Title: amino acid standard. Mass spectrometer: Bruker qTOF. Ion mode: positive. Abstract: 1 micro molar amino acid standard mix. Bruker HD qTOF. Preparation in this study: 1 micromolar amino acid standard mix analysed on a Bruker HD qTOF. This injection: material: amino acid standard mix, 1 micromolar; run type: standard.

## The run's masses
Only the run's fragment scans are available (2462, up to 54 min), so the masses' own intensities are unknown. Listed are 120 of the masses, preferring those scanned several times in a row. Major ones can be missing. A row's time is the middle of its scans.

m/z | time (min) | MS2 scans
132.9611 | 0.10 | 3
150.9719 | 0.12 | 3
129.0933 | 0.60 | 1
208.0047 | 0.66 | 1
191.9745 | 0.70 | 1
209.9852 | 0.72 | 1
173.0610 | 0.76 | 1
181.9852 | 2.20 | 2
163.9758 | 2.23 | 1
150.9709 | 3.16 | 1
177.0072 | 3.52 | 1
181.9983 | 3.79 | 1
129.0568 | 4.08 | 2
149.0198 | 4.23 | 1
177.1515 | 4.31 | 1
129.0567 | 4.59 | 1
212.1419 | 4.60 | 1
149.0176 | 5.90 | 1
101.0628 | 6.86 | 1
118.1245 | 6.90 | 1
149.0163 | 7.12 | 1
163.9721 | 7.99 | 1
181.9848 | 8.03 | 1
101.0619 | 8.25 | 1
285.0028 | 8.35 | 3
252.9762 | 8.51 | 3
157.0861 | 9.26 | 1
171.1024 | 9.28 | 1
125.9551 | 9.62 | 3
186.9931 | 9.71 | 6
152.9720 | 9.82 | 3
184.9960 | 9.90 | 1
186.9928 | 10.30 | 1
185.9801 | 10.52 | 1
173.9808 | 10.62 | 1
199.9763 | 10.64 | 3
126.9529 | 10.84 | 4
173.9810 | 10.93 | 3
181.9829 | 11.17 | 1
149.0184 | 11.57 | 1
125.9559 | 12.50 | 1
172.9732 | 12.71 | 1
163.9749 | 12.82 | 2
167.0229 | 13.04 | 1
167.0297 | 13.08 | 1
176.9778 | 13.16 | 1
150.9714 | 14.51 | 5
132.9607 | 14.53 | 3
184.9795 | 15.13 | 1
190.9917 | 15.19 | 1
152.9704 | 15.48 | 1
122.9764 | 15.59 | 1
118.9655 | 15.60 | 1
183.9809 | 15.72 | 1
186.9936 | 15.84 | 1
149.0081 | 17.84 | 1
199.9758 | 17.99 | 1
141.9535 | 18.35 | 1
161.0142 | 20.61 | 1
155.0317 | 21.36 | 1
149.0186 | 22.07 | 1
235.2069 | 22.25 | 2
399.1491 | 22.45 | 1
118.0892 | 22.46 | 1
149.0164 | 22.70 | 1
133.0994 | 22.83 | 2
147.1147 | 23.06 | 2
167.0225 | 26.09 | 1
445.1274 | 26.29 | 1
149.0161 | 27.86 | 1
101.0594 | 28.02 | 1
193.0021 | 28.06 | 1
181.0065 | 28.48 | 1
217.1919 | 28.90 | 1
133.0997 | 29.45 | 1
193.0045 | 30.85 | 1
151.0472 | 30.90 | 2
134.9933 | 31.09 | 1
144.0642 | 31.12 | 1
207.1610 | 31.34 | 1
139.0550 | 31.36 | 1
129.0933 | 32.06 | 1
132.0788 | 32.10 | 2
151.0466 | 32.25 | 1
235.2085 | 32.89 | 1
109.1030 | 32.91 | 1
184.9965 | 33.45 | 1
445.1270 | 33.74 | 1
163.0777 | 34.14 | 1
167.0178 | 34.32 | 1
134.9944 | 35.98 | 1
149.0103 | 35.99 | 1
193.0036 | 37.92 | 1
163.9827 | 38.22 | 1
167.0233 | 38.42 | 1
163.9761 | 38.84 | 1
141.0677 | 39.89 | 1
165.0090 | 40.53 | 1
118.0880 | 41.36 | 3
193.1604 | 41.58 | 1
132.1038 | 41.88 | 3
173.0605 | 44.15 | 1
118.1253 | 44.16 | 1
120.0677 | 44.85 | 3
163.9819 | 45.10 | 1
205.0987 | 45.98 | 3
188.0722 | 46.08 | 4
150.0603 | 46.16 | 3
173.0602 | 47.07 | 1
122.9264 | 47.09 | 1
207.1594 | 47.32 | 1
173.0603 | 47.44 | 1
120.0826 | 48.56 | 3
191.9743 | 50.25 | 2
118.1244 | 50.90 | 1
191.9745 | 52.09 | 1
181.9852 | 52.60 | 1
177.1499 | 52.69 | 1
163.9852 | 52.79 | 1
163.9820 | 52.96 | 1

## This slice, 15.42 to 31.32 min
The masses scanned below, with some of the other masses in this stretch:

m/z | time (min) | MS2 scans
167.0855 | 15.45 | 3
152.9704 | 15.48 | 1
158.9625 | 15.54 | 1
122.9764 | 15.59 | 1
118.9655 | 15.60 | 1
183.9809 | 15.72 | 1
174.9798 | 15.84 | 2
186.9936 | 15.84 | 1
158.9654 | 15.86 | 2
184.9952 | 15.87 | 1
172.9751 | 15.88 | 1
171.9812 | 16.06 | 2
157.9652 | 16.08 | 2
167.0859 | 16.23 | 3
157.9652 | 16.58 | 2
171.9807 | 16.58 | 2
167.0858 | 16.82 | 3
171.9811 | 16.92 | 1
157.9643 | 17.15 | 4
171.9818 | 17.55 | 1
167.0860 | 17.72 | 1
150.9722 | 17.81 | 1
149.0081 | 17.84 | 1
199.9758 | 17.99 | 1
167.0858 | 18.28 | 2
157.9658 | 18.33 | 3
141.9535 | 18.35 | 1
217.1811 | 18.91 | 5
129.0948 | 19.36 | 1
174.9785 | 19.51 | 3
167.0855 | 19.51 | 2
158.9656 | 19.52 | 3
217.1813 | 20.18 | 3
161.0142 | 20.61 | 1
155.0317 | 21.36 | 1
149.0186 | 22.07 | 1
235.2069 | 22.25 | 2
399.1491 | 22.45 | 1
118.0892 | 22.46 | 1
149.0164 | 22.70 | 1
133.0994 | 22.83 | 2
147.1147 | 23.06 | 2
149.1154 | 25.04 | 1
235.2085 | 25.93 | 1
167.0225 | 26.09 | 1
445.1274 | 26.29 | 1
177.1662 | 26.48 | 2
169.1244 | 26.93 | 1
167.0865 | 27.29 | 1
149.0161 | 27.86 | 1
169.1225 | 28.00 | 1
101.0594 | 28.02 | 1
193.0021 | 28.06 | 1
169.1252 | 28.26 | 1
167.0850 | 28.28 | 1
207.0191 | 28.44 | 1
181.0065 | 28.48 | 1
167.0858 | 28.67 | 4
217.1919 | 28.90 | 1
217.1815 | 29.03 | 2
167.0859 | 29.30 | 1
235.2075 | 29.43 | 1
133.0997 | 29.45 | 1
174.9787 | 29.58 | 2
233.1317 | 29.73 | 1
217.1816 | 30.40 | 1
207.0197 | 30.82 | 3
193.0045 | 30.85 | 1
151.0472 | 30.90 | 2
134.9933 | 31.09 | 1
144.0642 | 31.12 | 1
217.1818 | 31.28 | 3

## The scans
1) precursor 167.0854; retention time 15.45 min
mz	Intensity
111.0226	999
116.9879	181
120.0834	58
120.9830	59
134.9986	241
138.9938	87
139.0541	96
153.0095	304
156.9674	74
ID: Reads as calcium adduct ion (CaC7H15N2+).

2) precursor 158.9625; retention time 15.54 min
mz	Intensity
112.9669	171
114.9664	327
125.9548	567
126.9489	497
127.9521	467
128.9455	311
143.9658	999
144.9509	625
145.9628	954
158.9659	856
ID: Likely salt cluster ion.

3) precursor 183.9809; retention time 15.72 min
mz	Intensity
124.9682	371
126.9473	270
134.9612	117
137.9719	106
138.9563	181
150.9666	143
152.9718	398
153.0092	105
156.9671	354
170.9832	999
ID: Likely inorganic or metal-containing ion.

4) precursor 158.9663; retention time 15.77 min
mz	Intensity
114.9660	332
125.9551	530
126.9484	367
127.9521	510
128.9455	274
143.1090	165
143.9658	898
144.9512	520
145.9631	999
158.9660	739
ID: Likely salt cluster ion.

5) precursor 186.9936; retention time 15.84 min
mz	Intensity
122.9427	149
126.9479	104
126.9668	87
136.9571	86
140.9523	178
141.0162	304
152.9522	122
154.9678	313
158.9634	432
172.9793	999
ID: Likely inorganic or metal-containing ion.

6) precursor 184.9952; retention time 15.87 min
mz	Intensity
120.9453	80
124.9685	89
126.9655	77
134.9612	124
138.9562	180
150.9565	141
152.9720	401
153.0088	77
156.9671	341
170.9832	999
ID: Likely inorganic or metal-containing ion.

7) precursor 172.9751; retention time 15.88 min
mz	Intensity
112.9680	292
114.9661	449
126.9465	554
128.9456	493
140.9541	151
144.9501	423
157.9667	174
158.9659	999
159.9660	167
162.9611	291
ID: Likely inorganic or metal-containing ion.

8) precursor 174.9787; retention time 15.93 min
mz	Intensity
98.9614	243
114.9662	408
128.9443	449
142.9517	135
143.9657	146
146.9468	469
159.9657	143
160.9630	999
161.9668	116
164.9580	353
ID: Likely inorganic or metal-containing ion.

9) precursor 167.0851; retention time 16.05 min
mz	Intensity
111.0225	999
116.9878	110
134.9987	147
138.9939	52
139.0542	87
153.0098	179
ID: Reads as calcium adduct ion (CaC7H15N2+).

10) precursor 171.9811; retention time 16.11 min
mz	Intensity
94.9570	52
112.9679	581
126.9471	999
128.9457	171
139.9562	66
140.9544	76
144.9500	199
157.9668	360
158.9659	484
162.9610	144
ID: Likely inorganic or metal-containing ion.

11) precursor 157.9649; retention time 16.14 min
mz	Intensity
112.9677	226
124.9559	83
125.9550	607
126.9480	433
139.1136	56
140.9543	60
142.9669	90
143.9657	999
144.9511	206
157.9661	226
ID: Likely inorganic or metal-containing ion.

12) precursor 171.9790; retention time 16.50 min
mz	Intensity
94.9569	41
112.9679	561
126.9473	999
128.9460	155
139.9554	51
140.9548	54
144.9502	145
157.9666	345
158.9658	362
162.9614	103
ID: Likely inorganic or metal-containing ion.

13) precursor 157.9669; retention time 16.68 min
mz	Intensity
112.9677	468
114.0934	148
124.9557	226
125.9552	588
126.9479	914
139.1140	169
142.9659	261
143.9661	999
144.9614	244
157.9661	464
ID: Likely inorganic or metal-containing ion.

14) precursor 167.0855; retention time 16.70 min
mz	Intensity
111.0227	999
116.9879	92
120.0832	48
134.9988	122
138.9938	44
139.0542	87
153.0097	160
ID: Reads as calcium adduct ion (CaC7H15N2+).

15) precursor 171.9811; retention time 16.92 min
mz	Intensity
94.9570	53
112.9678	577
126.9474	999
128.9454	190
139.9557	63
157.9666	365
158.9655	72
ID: Likely inorganic or metal-containing ion.

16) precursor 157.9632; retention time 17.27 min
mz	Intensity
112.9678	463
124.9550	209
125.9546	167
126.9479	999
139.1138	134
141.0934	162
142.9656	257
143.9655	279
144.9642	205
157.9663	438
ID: Likely inorganic or metal-containing ion.

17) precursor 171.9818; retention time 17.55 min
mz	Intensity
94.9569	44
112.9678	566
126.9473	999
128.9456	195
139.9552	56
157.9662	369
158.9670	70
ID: Likely inorganic or metal-containing ion.

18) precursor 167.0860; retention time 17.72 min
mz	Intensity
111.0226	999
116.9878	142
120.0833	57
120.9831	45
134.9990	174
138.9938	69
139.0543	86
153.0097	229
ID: Reads as calcium adduct ion (CaC7H15N2+).

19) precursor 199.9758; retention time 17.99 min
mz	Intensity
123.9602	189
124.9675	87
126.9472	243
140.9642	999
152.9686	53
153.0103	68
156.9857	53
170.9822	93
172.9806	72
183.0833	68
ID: Likely inorganic or metal-containing ion.

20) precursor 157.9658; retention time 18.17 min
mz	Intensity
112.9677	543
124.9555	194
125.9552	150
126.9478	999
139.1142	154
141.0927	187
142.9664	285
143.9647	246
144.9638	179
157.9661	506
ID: Likely inorganic or metal-containing ion.

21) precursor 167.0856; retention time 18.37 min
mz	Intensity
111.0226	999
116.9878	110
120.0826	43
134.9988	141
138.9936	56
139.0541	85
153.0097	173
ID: Reads as calcium adduct ion (CaC7H15N2+).

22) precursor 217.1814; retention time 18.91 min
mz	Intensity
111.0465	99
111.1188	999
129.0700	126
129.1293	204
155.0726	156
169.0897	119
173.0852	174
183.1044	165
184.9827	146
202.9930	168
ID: Best ion formula, uncertain: C12H25O3+. The call may need more than this one scan. Much of the strong signal is not assigned to this ion.

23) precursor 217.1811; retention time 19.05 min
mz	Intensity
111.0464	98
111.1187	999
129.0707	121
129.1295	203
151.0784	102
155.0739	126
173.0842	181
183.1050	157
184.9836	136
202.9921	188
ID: Best ion formula, uncertain: C12H25O3+. The call may need more than this one scan. Much of the strong signal is not assigned to this ion.

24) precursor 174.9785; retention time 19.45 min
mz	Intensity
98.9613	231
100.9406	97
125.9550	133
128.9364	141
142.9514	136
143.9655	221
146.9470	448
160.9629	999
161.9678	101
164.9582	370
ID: Likely inorganic or metal-containing ion.

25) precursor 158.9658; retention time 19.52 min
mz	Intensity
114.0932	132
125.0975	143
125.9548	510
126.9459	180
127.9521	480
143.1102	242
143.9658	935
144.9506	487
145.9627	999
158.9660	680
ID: Likely salt cluster ion.

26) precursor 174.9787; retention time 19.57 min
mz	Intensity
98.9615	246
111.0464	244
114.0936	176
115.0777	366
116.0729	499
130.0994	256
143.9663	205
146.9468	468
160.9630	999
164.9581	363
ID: Likely inorganic or metal-containing ion. This scan alone may not settle the call.

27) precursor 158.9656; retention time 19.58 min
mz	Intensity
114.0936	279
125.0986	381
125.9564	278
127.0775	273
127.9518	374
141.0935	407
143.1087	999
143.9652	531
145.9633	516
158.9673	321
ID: Likely salt cluster ion. This scan alone may not settle the call.

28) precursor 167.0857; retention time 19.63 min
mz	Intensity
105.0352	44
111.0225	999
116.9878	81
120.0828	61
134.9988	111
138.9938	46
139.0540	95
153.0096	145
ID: Reads as calcium adduct ion (CaC7H15N2+).

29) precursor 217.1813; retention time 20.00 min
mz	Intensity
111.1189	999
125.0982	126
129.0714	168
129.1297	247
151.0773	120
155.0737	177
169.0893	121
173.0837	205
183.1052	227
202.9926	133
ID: Best ion formula, uncertain: C12H25O3+. The call may need more than this one scan. Much of the strong signal is not assigned to this ion.

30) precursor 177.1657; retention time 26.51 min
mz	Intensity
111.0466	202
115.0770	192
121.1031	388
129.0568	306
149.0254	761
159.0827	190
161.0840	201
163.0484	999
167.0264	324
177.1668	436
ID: Best ion formula, uncertain: C13H21+. The call may need more than this one scan. Much of the strong signal is not assigned to this ion.

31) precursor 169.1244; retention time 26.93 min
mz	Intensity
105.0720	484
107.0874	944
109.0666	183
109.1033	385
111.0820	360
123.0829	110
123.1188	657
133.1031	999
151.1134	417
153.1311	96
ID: Likely formula C10H16O2 ([M+H]+, ion C10H17O2+).

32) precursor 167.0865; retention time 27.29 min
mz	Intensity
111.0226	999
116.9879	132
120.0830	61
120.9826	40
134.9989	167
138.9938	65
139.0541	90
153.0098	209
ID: Reads as calcium adduct ion (CaC7H15N2+).

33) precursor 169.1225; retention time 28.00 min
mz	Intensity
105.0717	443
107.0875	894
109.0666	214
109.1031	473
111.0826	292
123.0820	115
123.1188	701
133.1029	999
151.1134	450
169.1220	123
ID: Likely formula C10H16O2 ([M+H]+, ion C10H17O2+).

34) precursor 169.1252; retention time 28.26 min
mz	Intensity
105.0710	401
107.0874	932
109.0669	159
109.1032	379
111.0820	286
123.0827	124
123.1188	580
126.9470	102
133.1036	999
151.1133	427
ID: Likely formula C10H16O2 ([M+H]+, ion C10H17O2+).

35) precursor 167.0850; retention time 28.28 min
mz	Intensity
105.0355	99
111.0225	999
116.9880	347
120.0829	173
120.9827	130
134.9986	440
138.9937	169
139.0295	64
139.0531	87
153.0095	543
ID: Reads as calcium adduct ion (CaC7H15N2+).

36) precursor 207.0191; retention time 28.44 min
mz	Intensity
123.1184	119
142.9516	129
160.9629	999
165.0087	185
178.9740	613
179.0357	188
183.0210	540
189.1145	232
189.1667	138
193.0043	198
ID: Likely metal adduct ion.

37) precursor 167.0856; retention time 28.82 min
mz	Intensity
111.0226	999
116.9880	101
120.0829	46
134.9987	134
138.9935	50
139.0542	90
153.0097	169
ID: Reads as calcium adduct ion (CaC7H15N2+).

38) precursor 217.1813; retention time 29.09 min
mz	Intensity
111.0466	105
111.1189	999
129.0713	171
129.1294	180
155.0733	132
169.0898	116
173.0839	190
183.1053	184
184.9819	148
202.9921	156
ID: Best ion formula, uncertain: C12H25O3+. The call may need more than this one scan. Much of the strong signal is not assigned to this ion.

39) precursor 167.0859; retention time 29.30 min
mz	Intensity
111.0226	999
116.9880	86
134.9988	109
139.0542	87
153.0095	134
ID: Reads as calcium adduct ion (CaC7H15N2+).

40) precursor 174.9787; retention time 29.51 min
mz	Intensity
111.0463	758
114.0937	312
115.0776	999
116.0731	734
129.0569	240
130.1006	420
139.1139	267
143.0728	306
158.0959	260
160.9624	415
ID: Likely inorganic or metal-containing ion. This scan alone may not settle the call.

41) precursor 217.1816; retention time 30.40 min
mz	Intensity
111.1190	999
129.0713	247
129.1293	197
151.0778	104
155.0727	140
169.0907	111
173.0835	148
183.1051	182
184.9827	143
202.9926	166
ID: Best ion formula, uncertain: C12H25O3+. The call may need more than this one scan. Much of the strong signal is not assigned to this ion.

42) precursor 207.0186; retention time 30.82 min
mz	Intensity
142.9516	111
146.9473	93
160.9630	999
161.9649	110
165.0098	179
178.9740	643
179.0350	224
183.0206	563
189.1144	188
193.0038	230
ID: Likely metal adduct ion.

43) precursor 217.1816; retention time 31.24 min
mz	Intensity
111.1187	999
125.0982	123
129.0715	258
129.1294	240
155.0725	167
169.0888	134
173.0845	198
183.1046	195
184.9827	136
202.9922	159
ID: Best ion formula, uncertain: C12H25O3+. The call may need more than this one scan. Much of the strong signal is not assigned to this ion.

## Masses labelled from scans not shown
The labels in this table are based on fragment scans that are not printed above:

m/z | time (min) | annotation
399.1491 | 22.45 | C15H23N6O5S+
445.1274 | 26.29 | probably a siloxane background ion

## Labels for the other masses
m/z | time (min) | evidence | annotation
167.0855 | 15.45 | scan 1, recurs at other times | probably a calcium adduct ion (perhaps background, or a peak's tail)
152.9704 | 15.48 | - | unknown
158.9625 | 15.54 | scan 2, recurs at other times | probably a salt cluster ion (perhaps background, or a peak's tail)
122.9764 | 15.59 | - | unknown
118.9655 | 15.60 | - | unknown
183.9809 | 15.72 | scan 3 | probably an inorganic or metal-containing ion
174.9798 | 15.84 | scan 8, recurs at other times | probably an inorganic or metal-containing ion (perhaps background, or a peak's tail)
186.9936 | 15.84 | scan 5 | probably an inorganic or metal-containing ion
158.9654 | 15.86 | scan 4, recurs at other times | probably a salt cluster ion (perhaps background, or a peak's tail)
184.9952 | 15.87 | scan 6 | probably an inorganic or metal-containing ion
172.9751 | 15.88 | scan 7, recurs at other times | probably an inorganic or metal-containing ion (perhaps background, or a peak's tail)
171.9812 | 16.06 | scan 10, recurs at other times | probably an inorganic or metal-containing ion (perhaps background, or a peak's tail)
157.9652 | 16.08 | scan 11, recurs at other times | probably an inorganic or metal-containing ion (perhaps background, or a peak's tail)
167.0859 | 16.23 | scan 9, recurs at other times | probably a calcium adduct ion (perhaps background, or a peak's tail)
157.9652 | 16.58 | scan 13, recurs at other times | probably an inorganic or metal-containing ion (perhaps background, or a peak's tail)
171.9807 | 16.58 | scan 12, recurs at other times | probably an inorganic or metal-containing ion (perhaps background, or a peak's tail)
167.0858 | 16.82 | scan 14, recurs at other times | probably a calcium adduct ion (perhaps background, or a peak's tail)
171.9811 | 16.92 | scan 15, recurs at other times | probably an inorganic or metal-containing ion (perhaps background, or a peak's tail)
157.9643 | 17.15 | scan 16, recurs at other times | probably an inorganic or metal-containing ion (perhaps background, or a peak's tail)
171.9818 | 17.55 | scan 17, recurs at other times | probably an inorganic or metal-containing ion (perhaps background, or a peak's tail)
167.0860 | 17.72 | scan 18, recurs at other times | probably a calcium adduct ion (perhaps background, or a peak's tail)
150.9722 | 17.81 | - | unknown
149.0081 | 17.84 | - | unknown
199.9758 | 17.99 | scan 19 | probably an inorganic or metal-containing ion
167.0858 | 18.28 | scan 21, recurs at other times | probably a calcium adduct ion (perhaps background, or a peak's tail)
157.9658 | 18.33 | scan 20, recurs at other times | probably an inorganic or metal-containing ion (perhaps background, or a peak's tail)
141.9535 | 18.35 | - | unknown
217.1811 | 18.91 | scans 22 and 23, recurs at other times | tentatively C12H25O3+ (the spectrum may be mixed) (perhaps background, or a peak's tail)
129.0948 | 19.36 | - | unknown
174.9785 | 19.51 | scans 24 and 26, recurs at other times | probably an inorganic or metal-containing ion (perhaps background, or a peak's tail)
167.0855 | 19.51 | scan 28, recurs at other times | probably a calcium adduct ion (perhaps background, or a peak's tail)
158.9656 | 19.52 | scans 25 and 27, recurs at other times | probably a salt cluster ion (perhaps background, or a peak's tail)
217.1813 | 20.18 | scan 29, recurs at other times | tentatively C12H25O3+ (the spectrum may be mixed) (perhaps background, or a peak's tail)
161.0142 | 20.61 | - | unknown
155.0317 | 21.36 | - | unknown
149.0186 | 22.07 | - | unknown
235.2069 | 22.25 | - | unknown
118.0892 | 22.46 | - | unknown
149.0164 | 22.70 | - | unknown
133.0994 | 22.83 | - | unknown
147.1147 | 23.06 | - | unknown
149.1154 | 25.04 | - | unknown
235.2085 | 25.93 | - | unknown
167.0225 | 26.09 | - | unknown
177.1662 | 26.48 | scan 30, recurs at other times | tentatively C13H21+ (the spectrum may be mixed) (perhaps background, or a peak's tail)
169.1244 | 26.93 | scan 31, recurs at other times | probably C10H16O2 [M+H]+ (perhaps background, or a peak's tail)
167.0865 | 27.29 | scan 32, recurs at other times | probably a calcium adduct ion (perhaps background, or a peak's tail)
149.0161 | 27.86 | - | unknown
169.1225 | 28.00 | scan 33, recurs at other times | probably C10H16O2 [M+H]+ (perhaps background, or a peak's tail)
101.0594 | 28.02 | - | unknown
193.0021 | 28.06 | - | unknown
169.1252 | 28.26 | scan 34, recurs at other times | probably C10H16O2 [M+H]+ (perhaps background, or a peak's tail)
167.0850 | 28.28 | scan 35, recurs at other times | probably a calcium adduct ion (perhaps background, or a peak's tail)
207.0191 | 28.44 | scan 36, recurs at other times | probably a metal adduct ion (perhaps background, or a peak's tail)
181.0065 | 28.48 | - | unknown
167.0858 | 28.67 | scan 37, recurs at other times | probably a calcium adduct ion (perhaps background, or a peak's tail)
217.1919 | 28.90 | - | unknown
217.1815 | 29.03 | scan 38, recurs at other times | tentatively C12H25O3+ (the spectrum may be mixed) (perhaps background, or a peak's tail)
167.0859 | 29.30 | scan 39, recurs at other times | probably a calcium adduct ion (perhaps background, or a peak's tail)
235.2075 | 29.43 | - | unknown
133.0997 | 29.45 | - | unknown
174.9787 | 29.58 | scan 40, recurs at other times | probably an inorganic or metal-containing ion (perhaps background, or a peak's tail)
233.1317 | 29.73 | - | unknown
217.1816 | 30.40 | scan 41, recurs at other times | tentatively C12H25O3+ (the spectrum may be mixed) (perhaps background, or a peak's tail)
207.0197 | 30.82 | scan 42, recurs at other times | probably a metal adduct ion (perhaps background, or a peak's tail)
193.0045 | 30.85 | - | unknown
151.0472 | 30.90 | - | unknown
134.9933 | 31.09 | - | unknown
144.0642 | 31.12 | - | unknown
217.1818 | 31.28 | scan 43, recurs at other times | tentatively C12H25O3+ (the spectrum may be mixed) (perhaps background, or a peak's tail)